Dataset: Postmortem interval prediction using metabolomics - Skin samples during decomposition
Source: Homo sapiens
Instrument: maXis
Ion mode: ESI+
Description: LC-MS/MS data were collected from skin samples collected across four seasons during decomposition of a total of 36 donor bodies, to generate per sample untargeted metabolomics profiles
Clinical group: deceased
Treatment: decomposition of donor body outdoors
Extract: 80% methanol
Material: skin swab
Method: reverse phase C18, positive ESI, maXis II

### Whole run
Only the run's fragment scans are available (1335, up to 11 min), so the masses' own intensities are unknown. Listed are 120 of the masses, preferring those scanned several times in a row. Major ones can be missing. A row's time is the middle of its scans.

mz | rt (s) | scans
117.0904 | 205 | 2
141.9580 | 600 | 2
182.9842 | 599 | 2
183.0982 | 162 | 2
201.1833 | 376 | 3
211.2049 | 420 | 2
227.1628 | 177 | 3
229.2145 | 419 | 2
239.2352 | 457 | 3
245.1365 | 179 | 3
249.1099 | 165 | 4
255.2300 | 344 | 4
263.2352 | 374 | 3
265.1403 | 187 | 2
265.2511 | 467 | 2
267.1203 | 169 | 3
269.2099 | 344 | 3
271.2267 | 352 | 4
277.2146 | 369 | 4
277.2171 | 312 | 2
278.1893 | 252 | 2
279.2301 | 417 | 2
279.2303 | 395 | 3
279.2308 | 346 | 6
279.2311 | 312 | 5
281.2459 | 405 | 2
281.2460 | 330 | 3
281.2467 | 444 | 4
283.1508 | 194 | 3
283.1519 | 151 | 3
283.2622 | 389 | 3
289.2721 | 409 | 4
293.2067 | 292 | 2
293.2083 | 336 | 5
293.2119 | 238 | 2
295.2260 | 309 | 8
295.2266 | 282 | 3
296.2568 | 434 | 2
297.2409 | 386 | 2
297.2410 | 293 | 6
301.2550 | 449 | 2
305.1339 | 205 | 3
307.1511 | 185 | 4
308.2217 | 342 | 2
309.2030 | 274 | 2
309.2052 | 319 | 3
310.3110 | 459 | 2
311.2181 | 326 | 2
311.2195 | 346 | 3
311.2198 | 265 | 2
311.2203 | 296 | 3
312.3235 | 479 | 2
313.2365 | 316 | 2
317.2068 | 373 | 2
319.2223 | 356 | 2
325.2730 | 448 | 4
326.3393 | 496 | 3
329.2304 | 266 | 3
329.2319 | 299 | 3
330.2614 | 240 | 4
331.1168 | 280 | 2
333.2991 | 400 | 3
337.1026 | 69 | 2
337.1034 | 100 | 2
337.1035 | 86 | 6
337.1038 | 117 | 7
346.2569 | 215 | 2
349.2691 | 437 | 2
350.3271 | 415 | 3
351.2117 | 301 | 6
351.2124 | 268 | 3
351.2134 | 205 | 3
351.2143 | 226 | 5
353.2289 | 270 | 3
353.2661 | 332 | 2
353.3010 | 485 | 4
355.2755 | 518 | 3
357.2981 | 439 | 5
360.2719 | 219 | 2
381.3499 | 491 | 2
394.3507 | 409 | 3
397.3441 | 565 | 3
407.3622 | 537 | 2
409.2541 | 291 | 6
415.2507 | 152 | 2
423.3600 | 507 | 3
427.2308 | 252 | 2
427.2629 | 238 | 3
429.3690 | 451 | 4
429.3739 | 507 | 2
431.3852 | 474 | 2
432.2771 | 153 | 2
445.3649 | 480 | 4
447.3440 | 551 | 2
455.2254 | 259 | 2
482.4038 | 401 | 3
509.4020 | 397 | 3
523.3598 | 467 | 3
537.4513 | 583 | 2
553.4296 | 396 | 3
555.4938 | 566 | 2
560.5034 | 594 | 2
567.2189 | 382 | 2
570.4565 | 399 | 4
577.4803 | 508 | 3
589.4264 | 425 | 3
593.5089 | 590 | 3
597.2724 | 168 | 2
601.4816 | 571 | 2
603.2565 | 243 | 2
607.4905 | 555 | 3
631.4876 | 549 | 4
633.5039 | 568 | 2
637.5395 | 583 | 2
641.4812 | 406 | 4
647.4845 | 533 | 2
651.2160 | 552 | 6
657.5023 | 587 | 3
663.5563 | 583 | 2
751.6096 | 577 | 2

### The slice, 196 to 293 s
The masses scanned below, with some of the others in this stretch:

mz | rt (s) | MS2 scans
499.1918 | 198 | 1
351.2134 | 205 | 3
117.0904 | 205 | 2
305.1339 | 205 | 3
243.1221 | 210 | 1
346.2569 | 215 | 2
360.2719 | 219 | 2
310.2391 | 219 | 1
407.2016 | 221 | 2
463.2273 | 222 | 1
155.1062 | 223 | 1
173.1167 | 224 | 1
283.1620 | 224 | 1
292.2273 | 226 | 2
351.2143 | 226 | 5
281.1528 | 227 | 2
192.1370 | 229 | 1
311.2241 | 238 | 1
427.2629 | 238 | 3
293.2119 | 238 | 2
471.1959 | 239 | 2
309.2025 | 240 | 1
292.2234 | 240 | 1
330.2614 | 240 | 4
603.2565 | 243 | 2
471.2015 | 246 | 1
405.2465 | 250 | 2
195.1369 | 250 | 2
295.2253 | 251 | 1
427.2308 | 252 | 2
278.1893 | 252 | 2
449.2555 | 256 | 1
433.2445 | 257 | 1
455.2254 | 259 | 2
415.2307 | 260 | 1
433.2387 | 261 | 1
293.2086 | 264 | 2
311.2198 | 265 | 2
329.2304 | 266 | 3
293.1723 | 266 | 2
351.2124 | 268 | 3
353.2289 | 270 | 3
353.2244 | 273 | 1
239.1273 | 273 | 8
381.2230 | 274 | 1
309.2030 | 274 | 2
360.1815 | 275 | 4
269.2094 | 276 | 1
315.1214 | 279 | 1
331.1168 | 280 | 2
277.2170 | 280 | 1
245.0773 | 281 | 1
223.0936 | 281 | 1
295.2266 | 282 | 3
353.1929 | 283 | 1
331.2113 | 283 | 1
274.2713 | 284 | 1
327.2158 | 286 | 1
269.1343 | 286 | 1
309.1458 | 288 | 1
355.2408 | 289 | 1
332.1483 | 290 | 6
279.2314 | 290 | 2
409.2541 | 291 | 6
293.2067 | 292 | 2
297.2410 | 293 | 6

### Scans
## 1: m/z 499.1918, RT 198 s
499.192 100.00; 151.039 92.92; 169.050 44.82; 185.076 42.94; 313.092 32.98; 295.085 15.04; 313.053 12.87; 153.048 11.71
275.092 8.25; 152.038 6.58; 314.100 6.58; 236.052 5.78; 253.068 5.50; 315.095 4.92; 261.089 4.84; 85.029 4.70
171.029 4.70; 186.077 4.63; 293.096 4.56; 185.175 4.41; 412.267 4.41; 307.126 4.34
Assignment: Ion C25H32NaO9+, likely [M+Na]+ of C25H32O9; structure open. Another ion of the same compound would help confirm this.
Peaks: 499.192 C25H32NaO9+ precursor | 295.085 C14H15O7+ | 275.092 C15H15O5+ | 171.029 C7H7O5+ | 169.050 C8H9O4+ | 151.039 C8H7O3+ | 85.029 C4H5O2+

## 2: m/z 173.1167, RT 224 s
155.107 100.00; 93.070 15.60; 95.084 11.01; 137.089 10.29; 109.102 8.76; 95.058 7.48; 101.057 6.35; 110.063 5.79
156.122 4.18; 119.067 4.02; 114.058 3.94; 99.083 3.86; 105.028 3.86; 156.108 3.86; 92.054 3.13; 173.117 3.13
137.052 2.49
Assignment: Ion C9H17O3+, likely [M+H]+ of C9H16O3; structure open.
Peaks: 173.117 C9H17O3+ precursor | 155.107 C9H15O2+ loss of H2O | 109.102 C8H13+ loss of CH2O2 + H2O | 95.084 C7H11+ loss of C2H6O3 | 93.070 C7H9+

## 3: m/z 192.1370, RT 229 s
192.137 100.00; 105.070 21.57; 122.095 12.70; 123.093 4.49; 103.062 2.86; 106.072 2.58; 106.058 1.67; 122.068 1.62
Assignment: Ion C12H18NO+, likely [M+H]+ of C12H17NO; structure open.
Peaks: 192.137 C12H18NO+ precursor | 122.095 C8H12N+ loss of C4H6O | 105.070 C8H9+ loss of C4H9NO
Structure candidates for C12H17NO [M+H]+, most likely first: N-Phenethylisobutyramide, CC(C)C(=O)NCCc1ccccc1: 24% | C4 0 N-Acyl 2-phenylethylamine, CCCC(=O)NCCc1ccccc1: 13% | something else: 63%

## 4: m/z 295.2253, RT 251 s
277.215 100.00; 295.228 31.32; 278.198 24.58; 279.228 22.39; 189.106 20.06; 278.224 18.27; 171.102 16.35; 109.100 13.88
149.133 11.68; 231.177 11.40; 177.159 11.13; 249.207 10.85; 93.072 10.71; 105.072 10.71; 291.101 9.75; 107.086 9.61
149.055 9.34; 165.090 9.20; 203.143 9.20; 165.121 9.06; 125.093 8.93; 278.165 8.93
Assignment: The ion is C18H31O3+.
Peaks: 295.228 C18H31O3+ precursor | 277.215 C18H29O2+ loss of H2O | 231.177 C16H23O+ | 171.102 C9H15O3+ | 165.090 C10H13O2+ | 149.133 C11H17+ | 109.100 C8H13+ | 107.086 C8H11+

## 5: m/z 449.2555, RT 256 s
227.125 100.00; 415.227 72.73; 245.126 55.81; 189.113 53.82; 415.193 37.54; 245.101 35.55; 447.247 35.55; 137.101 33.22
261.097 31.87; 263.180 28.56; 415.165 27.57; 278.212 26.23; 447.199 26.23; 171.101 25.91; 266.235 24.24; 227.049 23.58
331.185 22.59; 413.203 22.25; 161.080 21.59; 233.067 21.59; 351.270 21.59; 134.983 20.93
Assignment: Tentative formulas, best first: C23H37N4O3S+ 0.14.

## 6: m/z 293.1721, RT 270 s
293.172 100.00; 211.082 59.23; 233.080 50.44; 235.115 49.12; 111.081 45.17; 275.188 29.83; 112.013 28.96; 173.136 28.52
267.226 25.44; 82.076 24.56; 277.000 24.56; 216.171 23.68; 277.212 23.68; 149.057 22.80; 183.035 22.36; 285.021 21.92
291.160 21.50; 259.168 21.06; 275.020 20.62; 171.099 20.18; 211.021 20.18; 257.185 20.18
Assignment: Best ion formula, uncertain: C17H25O4+. This scan alone may not settle the call. Some main peaks are unassigned, so the spectrum may be mixed.

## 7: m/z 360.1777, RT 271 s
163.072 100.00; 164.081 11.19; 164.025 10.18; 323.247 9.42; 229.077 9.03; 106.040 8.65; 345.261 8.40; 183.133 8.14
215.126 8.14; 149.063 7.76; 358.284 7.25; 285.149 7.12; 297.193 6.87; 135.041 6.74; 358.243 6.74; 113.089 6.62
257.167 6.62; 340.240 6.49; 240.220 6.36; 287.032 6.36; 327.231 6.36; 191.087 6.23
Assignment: The ion is C20H26NO5+. This scan alone may not settle the call. Some main peaks are unassigned, so the spectrum may be mixed.

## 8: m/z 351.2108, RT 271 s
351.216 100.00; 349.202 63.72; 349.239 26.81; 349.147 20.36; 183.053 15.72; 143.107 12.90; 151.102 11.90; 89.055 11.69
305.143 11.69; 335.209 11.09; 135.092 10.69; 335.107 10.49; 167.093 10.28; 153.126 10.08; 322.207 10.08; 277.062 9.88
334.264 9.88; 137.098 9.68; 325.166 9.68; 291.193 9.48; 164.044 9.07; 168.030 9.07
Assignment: Best ion formula, uncertain: C18H32NaO5+. Another ion of the same compound would help confirm this.

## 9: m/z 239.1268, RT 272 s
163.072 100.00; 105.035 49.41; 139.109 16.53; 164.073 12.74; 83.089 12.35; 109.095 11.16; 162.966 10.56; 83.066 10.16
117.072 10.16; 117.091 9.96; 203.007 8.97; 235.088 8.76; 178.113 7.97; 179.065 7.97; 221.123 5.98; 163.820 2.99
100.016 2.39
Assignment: The ion is C13H19O4+. This scan alone may not settle the call. Some main peaks are unassigned, so the spectrum may be mixed.

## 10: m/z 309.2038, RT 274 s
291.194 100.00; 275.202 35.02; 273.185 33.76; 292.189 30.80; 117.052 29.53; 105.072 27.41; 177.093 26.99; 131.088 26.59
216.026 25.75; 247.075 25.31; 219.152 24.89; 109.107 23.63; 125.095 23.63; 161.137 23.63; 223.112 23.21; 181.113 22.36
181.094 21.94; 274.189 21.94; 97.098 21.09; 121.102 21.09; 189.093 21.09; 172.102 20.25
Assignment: Mass differences fit H2O to 291.194, 2 H2O to 273.185. Low-mass fragments fit 121.102 C9H13+.

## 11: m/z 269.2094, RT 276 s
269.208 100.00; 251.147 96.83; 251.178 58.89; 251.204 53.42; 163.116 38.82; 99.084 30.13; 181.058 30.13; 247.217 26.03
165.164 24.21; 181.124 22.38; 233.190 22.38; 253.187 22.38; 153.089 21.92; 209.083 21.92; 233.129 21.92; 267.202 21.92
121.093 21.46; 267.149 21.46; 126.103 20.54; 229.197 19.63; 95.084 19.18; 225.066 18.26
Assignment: Best ion formula, uncertain: C16H29O3+. This scan alone may not settle the call. Some main peaks are unassigned, so the spectrum may be mixed.

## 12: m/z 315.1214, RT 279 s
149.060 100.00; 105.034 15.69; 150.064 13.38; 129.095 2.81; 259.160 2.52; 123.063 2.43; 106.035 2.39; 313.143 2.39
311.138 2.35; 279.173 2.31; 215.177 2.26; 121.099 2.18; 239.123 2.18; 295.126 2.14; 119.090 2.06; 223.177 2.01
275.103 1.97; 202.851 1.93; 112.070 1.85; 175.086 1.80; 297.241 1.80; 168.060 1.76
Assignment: Likely Diethylene glycol dibenzoate, O=C(OCCOCCOC(=O)c1ccccc1)c1ccccc1 (C18H18O5, [M+H]+). This scan alone may not settle the call.
Peaks: 149.060 C9H9O2+ | 105.034 C7H5O+ benzoyl
Structure candidates for C18H18O5 [M+H]+, most likely first: Diethylene glycol dibenzoate, O=C(OCCOCCOC(=O)c1ccccc1)c1ccccc1: 86% | something else: 14%

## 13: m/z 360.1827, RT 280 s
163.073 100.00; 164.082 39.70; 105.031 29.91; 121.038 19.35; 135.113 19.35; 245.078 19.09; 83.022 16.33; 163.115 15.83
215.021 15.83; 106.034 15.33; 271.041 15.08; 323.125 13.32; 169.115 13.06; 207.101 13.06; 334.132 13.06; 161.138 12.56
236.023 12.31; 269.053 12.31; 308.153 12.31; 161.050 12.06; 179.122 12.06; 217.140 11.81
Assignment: Best ion formula, uncertain: C20H26NO5+. This scan alone may not settle the call. Some main peaks are unassigned, so the spectrum may be mixed.

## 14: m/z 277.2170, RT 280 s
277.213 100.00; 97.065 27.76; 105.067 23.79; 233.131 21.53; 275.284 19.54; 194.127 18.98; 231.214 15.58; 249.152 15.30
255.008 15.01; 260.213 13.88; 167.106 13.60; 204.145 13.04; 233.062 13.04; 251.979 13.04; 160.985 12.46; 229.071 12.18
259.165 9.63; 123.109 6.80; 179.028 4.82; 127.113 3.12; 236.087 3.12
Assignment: Best ion formula, uncertain: C18H29O2+. This scan alone may not settle the call.

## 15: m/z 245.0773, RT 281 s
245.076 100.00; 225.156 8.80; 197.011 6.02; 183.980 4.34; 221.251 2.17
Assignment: The ion is C12H14NaO4+. Another ion of the same compound would help confirm this.

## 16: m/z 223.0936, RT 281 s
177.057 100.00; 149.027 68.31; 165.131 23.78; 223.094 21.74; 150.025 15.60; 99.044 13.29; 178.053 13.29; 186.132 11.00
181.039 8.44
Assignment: The ion is C12H15O4+. This scan alone may not settle the call.

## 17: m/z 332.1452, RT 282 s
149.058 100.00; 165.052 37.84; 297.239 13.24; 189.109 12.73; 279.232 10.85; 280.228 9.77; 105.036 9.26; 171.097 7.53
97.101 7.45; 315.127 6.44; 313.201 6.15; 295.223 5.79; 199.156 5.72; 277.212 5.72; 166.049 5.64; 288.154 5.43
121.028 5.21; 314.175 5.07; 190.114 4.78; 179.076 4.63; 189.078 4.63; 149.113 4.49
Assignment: Best ion formula, uncertain: C18H22NO5+. This scan alone may not settle the call. Some main peaks are unassigned, so the spectrum may be mixed.

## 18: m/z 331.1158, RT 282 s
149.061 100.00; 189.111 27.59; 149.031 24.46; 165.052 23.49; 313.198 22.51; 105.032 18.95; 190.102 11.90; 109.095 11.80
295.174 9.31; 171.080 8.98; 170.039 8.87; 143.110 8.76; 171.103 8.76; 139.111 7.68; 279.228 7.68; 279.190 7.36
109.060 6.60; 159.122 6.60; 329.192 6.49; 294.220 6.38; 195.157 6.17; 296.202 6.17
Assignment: The ion is C18H19O6+. This scan alone may not settle the call.

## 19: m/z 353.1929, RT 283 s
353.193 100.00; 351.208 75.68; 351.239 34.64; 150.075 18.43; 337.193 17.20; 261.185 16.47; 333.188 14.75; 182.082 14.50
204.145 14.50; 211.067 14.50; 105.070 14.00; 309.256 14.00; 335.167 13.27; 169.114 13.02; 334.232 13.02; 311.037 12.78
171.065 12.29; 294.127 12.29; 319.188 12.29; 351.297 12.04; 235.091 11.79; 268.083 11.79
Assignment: The ion is C17H30NaO6+. Another ion of the same compound would help confirm this. Some main peaks are unassigned, so the spectrum may be mixed.

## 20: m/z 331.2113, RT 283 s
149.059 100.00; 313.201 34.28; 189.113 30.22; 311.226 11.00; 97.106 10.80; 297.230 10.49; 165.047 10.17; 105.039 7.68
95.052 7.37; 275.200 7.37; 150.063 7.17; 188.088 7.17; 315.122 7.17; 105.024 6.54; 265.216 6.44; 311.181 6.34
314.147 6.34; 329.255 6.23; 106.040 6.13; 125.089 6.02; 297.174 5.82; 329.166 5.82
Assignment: Ion C17H31O6+, likely [M+H]+ of C17H30O6; structure open. This scan alone may not settle the call.
Peaks: 313.201 C17H29O5+ loss of H2O | 189.113 C9H17O4+ | 149.059 C9H9O2+

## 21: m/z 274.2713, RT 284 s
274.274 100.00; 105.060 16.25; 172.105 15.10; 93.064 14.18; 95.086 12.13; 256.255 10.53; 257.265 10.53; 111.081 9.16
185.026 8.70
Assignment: Best ion formula, uncertain: C16H36NO2+. This scan alone may not settle the call.

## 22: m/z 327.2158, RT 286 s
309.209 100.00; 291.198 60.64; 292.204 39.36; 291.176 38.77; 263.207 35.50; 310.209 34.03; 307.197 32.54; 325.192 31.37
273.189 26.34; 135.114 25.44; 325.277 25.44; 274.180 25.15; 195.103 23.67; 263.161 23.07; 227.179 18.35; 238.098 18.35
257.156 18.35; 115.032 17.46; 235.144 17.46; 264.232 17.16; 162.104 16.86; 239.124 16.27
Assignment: Best ion formula, uncertain: C18H31O5+. Some main peaks are unassigned, so the spectrum may be mixed.

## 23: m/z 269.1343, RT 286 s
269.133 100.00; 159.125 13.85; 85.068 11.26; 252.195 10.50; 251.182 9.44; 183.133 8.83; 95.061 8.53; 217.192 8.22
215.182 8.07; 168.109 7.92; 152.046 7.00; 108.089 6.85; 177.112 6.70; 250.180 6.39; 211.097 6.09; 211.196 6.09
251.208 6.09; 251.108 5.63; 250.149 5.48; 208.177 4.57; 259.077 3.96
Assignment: The ion is C12H22NaO5+. Another ion of the same compound would help confirm this.

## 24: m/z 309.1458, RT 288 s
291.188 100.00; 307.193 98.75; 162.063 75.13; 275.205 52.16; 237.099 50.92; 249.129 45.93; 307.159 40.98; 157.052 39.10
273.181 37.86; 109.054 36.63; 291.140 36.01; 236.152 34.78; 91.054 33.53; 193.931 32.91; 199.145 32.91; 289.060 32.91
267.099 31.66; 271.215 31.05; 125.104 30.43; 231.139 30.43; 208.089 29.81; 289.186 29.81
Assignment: Mass differences fit C3H6 to 267.099.

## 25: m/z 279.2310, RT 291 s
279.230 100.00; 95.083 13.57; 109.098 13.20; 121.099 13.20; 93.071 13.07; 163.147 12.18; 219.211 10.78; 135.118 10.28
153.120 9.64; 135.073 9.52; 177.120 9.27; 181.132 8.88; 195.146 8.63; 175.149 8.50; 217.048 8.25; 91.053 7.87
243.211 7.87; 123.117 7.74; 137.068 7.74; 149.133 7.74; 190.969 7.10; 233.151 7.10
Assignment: Best ion formula, uncertain: C18H31O2+.

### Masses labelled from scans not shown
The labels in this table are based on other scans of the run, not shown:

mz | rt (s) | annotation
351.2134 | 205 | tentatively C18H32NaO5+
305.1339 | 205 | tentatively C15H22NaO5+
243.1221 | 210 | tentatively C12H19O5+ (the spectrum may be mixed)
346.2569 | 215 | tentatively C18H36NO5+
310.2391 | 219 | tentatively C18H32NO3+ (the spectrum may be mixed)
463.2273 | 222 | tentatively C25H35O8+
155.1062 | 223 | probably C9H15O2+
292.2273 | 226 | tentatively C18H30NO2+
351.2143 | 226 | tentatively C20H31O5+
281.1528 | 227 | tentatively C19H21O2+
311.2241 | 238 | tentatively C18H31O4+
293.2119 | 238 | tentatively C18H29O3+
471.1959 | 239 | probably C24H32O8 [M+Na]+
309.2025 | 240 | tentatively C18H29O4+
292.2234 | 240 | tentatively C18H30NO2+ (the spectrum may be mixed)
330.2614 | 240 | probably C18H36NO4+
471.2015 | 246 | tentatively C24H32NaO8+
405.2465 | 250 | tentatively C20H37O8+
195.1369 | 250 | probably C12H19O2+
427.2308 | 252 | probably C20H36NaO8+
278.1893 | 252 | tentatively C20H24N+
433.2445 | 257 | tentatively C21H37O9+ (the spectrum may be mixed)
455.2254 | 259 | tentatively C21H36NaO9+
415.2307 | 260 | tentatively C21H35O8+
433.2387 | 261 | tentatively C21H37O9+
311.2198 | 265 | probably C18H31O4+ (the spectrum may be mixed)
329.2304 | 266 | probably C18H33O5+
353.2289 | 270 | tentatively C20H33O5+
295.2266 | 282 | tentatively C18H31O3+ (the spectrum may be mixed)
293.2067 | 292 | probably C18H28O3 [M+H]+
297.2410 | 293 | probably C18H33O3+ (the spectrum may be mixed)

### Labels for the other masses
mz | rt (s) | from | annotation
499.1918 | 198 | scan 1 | probably C25H32O9 [M+Na]+
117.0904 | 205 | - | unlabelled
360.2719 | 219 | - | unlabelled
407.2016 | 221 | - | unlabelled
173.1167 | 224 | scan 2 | probably C9H16O3 [M+H]+
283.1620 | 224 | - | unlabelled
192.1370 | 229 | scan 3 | probably C12H17NO [M+H]+
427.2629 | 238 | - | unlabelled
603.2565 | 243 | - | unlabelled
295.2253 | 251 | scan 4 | C18H31O3+
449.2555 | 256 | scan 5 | unlabelled
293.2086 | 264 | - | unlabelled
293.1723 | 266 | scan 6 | tentatively C17H25O4+ (the spectrum may be mixed)
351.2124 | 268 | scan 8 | tentatively C18H32NaO5+
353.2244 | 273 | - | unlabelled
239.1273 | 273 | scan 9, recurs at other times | probably C13H19O4+ (the spectrum may be mixed) (perhaps background, or a peak's tail)
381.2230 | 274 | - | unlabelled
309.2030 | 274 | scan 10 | unlabelled
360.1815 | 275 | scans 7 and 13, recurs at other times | probably C20H26NO5+ (the spectrum may be mixed) (perhaps background, or a peak's tail)
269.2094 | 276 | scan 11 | tentatively C16H29O3+ (the spectrum may be mixed)
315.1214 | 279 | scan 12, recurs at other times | likely Diethylene glycol dibenzoate, C18H18O5 [M+H]+, usually a lab contaminant (perhaps background, or a peak's tail)
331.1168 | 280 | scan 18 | probably C18H19O6+
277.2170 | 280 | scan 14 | tentatively C18H29O2+
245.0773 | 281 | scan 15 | probably C12H14NaO4+
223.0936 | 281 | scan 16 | probably C12H15O4+
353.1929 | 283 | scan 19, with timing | probably [M+Na]+ of the molecule that gives 331.2113 (C17H30O6)
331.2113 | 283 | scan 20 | probably C17H30O6 [M+H]+
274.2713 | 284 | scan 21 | tentatively C16H36NO2+
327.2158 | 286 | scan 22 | tentatively C18H31O5+ (the spectrum may be mixed)
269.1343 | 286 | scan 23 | probably C12H22NaO5+
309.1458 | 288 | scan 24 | unlabelled
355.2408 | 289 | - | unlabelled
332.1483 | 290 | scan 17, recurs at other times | tentatively C18H22NO5+ (the spectrum may be mixed) (perhaps background, or a peak's tail)
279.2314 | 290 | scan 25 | tentatively C18H31O2+
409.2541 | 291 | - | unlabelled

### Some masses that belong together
- At 283 s, 2 masses probably come from one molecule, C17H30O6: 331.2113 [M+H]+ and 353.1929 [M+Na]+.